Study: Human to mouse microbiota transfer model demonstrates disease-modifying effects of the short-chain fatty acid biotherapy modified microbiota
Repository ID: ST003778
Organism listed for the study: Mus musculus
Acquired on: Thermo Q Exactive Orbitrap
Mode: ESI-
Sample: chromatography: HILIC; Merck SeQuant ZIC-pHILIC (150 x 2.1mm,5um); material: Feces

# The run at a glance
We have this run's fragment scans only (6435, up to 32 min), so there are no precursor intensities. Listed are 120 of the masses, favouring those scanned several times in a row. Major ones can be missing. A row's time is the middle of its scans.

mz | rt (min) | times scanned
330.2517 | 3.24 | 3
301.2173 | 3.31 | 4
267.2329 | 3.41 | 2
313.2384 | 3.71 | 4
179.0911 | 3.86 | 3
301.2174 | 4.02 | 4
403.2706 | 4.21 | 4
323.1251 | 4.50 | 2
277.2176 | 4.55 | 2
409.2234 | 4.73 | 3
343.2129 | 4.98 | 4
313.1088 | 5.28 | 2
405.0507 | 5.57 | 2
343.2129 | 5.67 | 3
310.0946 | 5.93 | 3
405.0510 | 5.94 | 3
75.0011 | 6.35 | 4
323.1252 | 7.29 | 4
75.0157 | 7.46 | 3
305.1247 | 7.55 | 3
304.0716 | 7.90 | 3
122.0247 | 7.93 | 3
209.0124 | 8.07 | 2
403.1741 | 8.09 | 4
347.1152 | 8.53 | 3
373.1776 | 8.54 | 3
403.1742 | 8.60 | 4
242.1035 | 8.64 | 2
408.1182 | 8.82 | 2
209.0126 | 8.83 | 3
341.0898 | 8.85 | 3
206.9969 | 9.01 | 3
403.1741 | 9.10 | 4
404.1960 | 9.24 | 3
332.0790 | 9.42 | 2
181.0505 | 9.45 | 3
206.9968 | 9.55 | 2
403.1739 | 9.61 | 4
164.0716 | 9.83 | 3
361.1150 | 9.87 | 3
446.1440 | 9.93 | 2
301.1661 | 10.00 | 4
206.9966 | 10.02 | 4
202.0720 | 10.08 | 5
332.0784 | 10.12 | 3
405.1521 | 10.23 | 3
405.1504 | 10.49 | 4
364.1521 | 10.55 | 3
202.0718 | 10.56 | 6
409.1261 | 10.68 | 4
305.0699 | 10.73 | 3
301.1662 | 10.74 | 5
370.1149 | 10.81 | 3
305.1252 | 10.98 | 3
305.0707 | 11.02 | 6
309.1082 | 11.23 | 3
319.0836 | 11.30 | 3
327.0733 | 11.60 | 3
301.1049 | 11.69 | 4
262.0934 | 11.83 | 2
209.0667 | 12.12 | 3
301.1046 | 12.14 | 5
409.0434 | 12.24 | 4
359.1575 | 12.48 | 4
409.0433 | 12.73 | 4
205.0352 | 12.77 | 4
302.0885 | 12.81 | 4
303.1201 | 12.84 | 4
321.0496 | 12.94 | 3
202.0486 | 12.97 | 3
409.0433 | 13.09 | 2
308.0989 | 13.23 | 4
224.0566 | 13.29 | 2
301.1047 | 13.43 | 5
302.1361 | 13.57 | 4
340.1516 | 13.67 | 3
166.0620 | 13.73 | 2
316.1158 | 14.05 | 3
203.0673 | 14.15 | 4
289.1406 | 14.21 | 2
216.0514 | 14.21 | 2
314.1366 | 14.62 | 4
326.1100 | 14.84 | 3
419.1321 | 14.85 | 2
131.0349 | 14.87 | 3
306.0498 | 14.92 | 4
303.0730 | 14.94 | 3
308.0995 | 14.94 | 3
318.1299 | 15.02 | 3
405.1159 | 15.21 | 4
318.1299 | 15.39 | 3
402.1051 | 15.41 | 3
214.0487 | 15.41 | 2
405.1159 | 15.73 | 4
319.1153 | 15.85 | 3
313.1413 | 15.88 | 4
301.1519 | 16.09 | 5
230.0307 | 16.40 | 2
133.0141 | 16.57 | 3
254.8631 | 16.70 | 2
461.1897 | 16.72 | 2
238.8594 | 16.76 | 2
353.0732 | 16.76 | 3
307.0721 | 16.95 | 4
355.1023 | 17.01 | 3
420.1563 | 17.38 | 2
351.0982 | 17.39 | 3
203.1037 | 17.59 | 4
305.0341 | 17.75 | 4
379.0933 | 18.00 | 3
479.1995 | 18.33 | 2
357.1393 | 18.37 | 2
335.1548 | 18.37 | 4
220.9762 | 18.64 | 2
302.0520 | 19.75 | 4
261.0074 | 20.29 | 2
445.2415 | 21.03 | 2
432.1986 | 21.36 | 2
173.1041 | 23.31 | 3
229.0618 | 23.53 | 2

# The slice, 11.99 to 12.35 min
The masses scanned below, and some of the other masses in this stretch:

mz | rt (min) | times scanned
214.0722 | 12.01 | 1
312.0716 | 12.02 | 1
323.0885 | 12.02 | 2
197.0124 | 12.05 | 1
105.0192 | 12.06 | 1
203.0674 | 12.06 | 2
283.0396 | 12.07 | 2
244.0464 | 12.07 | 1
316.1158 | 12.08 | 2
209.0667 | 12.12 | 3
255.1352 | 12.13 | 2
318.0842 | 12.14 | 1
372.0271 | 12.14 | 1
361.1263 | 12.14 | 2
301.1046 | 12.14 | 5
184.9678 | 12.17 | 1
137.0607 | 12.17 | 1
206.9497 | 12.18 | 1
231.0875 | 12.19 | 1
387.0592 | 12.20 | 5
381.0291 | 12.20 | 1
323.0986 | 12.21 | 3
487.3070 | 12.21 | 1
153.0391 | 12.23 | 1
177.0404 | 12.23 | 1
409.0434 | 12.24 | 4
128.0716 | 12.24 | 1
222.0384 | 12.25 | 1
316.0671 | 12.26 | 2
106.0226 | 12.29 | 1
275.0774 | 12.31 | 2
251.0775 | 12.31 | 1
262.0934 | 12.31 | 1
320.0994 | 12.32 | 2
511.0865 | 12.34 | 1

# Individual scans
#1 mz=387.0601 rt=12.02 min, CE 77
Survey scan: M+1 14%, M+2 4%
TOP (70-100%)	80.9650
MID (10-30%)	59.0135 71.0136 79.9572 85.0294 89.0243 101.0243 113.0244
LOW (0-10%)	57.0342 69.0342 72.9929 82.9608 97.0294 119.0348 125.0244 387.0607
Likely formula C12H20O12S ([M-H]-, ion C12H19O12S-).
Annotated peaks:
  59.0135 C2H3O2-
  71.0136 C3H3O2-
  80.9650 HO3S-
  85.0294 C4H5O2-
  89.0243 C3H5O3-
  101.0243 C4H5O3-
  113.0244 C5H5O3-
  119.0348 C4H7O4-
  387.0607 C12H19O12S- (precursor)

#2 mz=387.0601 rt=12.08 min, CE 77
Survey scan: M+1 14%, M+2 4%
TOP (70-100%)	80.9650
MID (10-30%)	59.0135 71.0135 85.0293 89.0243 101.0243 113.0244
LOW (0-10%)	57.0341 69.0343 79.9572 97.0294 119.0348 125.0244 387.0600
Likely formula C12H20O12S ([M-H]-, ion C12H19O12S-).
Annotated peaks:
  59.0135 C2H3O2-
  71.0135 C3H3O2-
  80.9650 HO3S-
  85.0293 C4H5O2-
  89.0243 C3H5O3-
  101.0243 C4H5O3-
  113.0244 C5H5O3-
  119.0348 C4H7O4-
  387.0600 C12H19O12S- (precursor)

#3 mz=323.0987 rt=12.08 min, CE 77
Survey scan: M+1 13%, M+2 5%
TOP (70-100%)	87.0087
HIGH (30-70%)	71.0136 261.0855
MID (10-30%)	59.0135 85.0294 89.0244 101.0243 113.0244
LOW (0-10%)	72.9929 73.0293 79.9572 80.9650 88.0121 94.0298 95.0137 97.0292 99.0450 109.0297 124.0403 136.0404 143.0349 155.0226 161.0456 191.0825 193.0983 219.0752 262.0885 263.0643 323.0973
Likely formula C12H20O10 ([M-H]-, ion C12H19O10-).
Annotated peaks:
  59.0135 C2H3O2-
  71.0136 C3H3O2-
  72.9929 C2HO3-
  73.0293 C3H5O2-
  85.0294 C4H5O2-
  87.0087 C3H3O3-
  89.0244 C3H5O3-
  99.0450 C5H7O2-
  101.0243 C4H5O3-
  113.0244 C5H5O3-
  161.0456 C6H9O5-
  323.0973 C12H19O10- (precursor)

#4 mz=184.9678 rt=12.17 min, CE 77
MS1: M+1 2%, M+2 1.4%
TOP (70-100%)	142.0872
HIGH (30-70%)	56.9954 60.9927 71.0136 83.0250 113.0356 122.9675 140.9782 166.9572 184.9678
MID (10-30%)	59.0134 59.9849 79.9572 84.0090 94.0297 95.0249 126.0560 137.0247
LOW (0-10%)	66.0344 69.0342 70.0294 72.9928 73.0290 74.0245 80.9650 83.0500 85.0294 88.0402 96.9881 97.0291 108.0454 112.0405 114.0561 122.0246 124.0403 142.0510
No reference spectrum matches. Formula: undetermined. Neutral losses: H2O to 166.9572, CO2 to 140.9782.

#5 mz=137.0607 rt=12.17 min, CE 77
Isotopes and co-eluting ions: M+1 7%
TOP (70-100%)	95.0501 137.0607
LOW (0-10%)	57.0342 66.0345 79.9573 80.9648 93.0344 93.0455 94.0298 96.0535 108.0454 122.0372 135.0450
Likely formula C8H10O2 ([M-H]-, ion C8H9O2-).
Chance of each structure for C8H10O2 [M-H]-:
  0.22 1-(2-Furyl)butan-3-one, CC(=O)CCc1ccco1
  0.13 CC(O)=C1C(=O)CC2CC12
  0.10 hexahydropentalene-2,5-dione, O=C1CC2CC(=O)CC2C1
  0.05 bicyclo[2.2.1]hept-2-ene-1-carboxylic acid, O=C(O)C12C=CC(CC1)C2
  0.05 bicyclo[2.2.2]octane-2,6-dione, O=C1CC2CCC1C(=O)C2
  0.45 something else
Annotated peaks:
  57.0342 C3H5O- (C5H4O lost)
  95.0501 C6H7O- (C2H2O lost)
  137.0607 C8H9O2- (precursor)

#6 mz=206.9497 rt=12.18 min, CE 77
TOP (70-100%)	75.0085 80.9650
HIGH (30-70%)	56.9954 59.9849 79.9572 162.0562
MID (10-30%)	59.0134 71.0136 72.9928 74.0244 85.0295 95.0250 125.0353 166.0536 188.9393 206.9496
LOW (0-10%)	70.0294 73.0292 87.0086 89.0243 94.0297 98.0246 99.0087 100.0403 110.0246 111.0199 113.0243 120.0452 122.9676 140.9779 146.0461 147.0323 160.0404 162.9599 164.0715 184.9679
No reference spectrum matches. Formula: undetermined. Neutral losses: H2O to 188.9393.

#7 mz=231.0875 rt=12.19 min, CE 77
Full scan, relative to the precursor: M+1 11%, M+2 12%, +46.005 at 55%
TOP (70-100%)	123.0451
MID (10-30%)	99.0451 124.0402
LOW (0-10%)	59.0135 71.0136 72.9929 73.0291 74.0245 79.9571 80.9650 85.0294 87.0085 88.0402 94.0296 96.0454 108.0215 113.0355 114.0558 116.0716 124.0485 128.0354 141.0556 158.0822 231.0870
Ion formula C10H15O6-; adduct and structure open.
Annotated peaks:
  59.0135 C2H3O2-
  71.0136 C3H3O2-
  72.9929 C2HO3-
  73.0291 C3H5O2-
  85.0294 C4H5O2-
  87.0085 C3H3O3-
  99.0451 C5H7O2-
  123.0451 C7H7O2-
  141.0556 C7H9O3- (C3H6O3 lost)
  231.0870 C10H15O6- (precursor)

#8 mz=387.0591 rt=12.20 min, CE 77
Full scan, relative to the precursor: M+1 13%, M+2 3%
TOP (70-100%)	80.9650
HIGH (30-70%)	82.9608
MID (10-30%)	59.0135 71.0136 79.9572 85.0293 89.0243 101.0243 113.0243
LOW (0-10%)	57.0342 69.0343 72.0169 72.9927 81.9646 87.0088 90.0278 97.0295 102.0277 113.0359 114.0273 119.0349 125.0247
Likely formula C12H20O12S ([M-H]-, ion C12H19O12S-).
Annotated peaks:
  57.0342 C3H5O-
  59.0135 C2H3O2-
  69.0343 C4H5O-
  71.0136 C3H3O2-
  80.9650 HO3S-
  85.0293 C4H5O2-
  89.0243 C3H5O3-
  97.0295 C5H5O2-
  101.0243 C4H5O3-
  113.0243 C5H5O3-

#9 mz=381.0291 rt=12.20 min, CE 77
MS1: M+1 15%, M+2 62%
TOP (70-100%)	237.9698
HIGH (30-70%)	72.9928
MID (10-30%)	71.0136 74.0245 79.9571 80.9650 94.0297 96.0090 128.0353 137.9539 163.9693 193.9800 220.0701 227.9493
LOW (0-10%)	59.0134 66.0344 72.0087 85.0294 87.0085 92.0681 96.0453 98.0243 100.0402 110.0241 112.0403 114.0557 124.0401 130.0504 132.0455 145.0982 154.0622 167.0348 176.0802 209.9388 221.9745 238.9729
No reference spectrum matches. Formula: undetermined. By mass alone: 154.0622 C6H8N3O2-, 145.0982 C6H13N2O2-, 130.0504 C5H8NO3-, 128.0353 C5H6NO3-, 124.0401 C6H6NO2-, 114.0557 C5H8NO2-, 112.0403 C5H6NO2-, 110.0241 C5H4NO2-, 100.0402 C4H6NO2-, 98.0243 C4H4NO2-, 96.0453 C5H6NO-, 96.0090 C4H2NO2-, 94.0297 C5H4NO-, 87.0085 C3H3O3-, 85.0294 C4H5O2-, 74.0245 C2H4NO2-, 72.9928 C2HO3-, 72.0087 C2H2NO2-, 71.0136 C3H3O2-, 66.0344 C4H4N-, 59.0134 C2H3O2-.

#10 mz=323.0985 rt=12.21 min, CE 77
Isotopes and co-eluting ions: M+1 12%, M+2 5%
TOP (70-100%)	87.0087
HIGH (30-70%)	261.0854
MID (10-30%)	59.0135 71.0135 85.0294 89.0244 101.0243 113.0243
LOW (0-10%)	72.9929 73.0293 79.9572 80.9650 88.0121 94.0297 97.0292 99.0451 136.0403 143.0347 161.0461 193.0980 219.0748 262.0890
Ion formula probably C12H19O10-.
Annotated peaks:
  59.0135 C2H3O2-
  71.0135 C3H3O2-
  72.9929 C2HO3-
  73.0293 C3H5O2-
  85.0294 C4H5O2-
  87.0087 C3H3O3-
  89.0244 C3H5O3-
  99.0451 C5H7O2-
  101.0243 C4H5O3-
  113.0243 C5H5O3-
  161.0461 C6H9O5-

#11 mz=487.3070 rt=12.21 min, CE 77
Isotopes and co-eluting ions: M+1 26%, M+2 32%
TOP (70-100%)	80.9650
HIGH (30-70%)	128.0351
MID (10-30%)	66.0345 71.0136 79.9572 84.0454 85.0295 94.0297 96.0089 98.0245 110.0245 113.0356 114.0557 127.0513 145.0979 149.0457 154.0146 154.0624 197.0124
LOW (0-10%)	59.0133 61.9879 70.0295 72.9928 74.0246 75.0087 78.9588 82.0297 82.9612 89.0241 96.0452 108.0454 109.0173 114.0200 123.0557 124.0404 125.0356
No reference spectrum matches. Formula: undetermined. By mass alone: 154.0146 C6H4NO4-, 149.0457 C5H9O5-, 145.0979 C6H13N2O2-, 128.0351 C5H6NO3-, 127.0513 C5H7N2O2-, 125.0356 C5H5N2O2-, 124.0404 C6H6NO2-, 114.0557 C5H8NO2-, 114.0200 C4H4NO3-, 113.0356 C4H5N2O2-, 110.0245 C5H4NO2-, 108.0454 C6H6NO-, 98.0245 C4H4NO2-, 96.0452 C5H6NO-, 96.0089 C4H2NO2-, 94.0297 C5H4NO-, 89.0241 C3H5O3-, 85.0295 C4H5O2-, 84.0454 C4H6NO-, 82.0297 C4H4NO-, 75.0087 C2H3O3-, 74.0246 C2H4NO2-, 72.9928 C2HO3-, 71.0136 C3H3O2-, 70.0295 C3H4NO-, 66.0345 C4H4N-, 59.0133 C2H3O2-.

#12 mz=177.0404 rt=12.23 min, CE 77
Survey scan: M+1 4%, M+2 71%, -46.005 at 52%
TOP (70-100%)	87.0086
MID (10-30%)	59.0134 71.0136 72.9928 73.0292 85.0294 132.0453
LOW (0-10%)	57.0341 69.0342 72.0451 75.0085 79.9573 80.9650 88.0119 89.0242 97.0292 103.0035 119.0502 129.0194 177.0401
Ion formula C6H9O6-; adduct and structure open.
Annotated peaks:
  57.0341 C3H5O-
  59.0134 C2H3O2-
  71.0136 C3H3O2-
  72.9928 C2HO3-
  73.0292 C3H5O2-
  75.0085 C2H3O3-
  85.0294 C4H5O2- (C2H4O4 lost)
  87.0086 C3H3O3- (C3H6O3 lost)
  89.0242 C3H5O3- (C3H4O3 lost)
  129.0194 C5H5O4- (CH4O2 lost)
  177.0401 C6H9O6- (precursor)

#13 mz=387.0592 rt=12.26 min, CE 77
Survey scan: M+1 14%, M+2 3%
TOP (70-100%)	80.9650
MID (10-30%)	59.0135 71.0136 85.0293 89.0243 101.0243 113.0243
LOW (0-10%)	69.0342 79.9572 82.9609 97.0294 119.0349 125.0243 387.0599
Likely formula C12H20O12S ([M-H]-, ion C12H19O12S-).
Annotated peaks:
  59.0135 C2H3O2-
  71.0136 C3H3O2-
  80.9650 HO3S-
  85.0293 C4H5O2-
  89.0243 C3H5O3-
  101.0243 C4H5O3-
  113.0243 C5H5O3-
  119.0349 C4H7O4-
  387.0599 C12H19O12S- (precursor)

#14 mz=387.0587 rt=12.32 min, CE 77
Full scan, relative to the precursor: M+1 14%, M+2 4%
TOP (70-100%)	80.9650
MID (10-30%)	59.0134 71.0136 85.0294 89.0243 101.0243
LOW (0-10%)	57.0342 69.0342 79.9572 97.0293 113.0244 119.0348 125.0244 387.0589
Likely formula C12H20O12S ([M-H]-, ion C12H19O12S-).
Annotated peaks:
  59.0134 C2H3O2-
  69.0342 C4H5O-
  71.0136 C3H3O2-
  80.9650 HO3S-
  85.0294 C4H5O2-
  89.0243 C3H5O3-
  101.0243 C4H5O3-
  113.0244 C5H5O3-
  119.0348 C4H7O4-
  387.0589 C12H19O12S- (precursor)

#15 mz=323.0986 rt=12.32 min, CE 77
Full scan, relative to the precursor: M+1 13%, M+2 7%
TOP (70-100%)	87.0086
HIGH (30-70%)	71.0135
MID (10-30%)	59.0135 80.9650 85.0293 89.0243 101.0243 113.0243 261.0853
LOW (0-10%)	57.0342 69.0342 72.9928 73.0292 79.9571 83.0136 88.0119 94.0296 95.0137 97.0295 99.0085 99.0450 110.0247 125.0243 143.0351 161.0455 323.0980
Likely formula C12H20O10 ([M-H]-, ion C12H19O10-).
Annotated peaks:
  59.0135 C2H3O2-
  71.0135 C3H3O2-
  72.9928 C2HO3-
  73.0292 C3H5O2-
  85.0293 C4H5O2-
  87.0086 C3H3O3-
  89.0243 C3H5O3-
  97.0295 C5H5O2-
  99.0450 C5H7O2-
  101.0243 C4H5O3-
  113.0243 C5H5O3-
  143.0351 C6H7O4-
  161.0455 C6H9O5-
  323.0980 C12H19O10- (precursor)

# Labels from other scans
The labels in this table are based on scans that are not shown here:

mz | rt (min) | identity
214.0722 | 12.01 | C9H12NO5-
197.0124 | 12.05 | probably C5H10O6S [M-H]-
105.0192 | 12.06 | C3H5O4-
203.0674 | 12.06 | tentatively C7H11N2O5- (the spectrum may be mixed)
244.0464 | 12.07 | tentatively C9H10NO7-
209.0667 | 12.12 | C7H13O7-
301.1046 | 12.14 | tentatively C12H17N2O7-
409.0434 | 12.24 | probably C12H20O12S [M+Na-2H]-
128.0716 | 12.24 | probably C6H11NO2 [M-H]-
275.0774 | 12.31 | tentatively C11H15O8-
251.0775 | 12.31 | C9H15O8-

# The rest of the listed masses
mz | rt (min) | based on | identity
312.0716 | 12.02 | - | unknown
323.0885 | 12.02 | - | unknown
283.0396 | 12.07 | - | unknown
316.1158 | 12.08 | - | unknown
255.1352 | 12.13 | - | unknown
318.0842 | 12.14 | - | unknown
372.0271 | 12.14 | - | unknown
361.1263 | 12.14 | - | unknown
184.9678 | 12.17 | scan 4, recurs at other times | unknown (perhaps background, or a peak's tail)
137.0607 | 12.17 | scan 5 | probably C8H10O2 [M-H]-
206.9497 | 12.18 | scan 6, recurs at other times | unknown (perhaps background, or a peak's tail)
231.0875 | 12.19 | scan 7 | C10H15O6-
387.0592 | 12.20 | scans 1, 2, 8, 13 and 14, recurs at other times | probably C12H20O12S [M-H]- (perhaps background, or a peak's tail)
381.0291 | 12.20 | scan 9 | unknown
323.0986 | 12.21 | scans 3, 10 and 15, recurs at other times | probably C12H20O10 [M-H]- (perhaps background, or a peak's tail)
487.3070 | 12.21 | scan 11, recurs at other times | unknown (perhaps background, or a peak's tail)
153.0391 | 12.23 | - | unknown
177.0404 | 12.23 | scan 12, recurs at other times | C6H9O6- (perhaps background, or a peak's tail)
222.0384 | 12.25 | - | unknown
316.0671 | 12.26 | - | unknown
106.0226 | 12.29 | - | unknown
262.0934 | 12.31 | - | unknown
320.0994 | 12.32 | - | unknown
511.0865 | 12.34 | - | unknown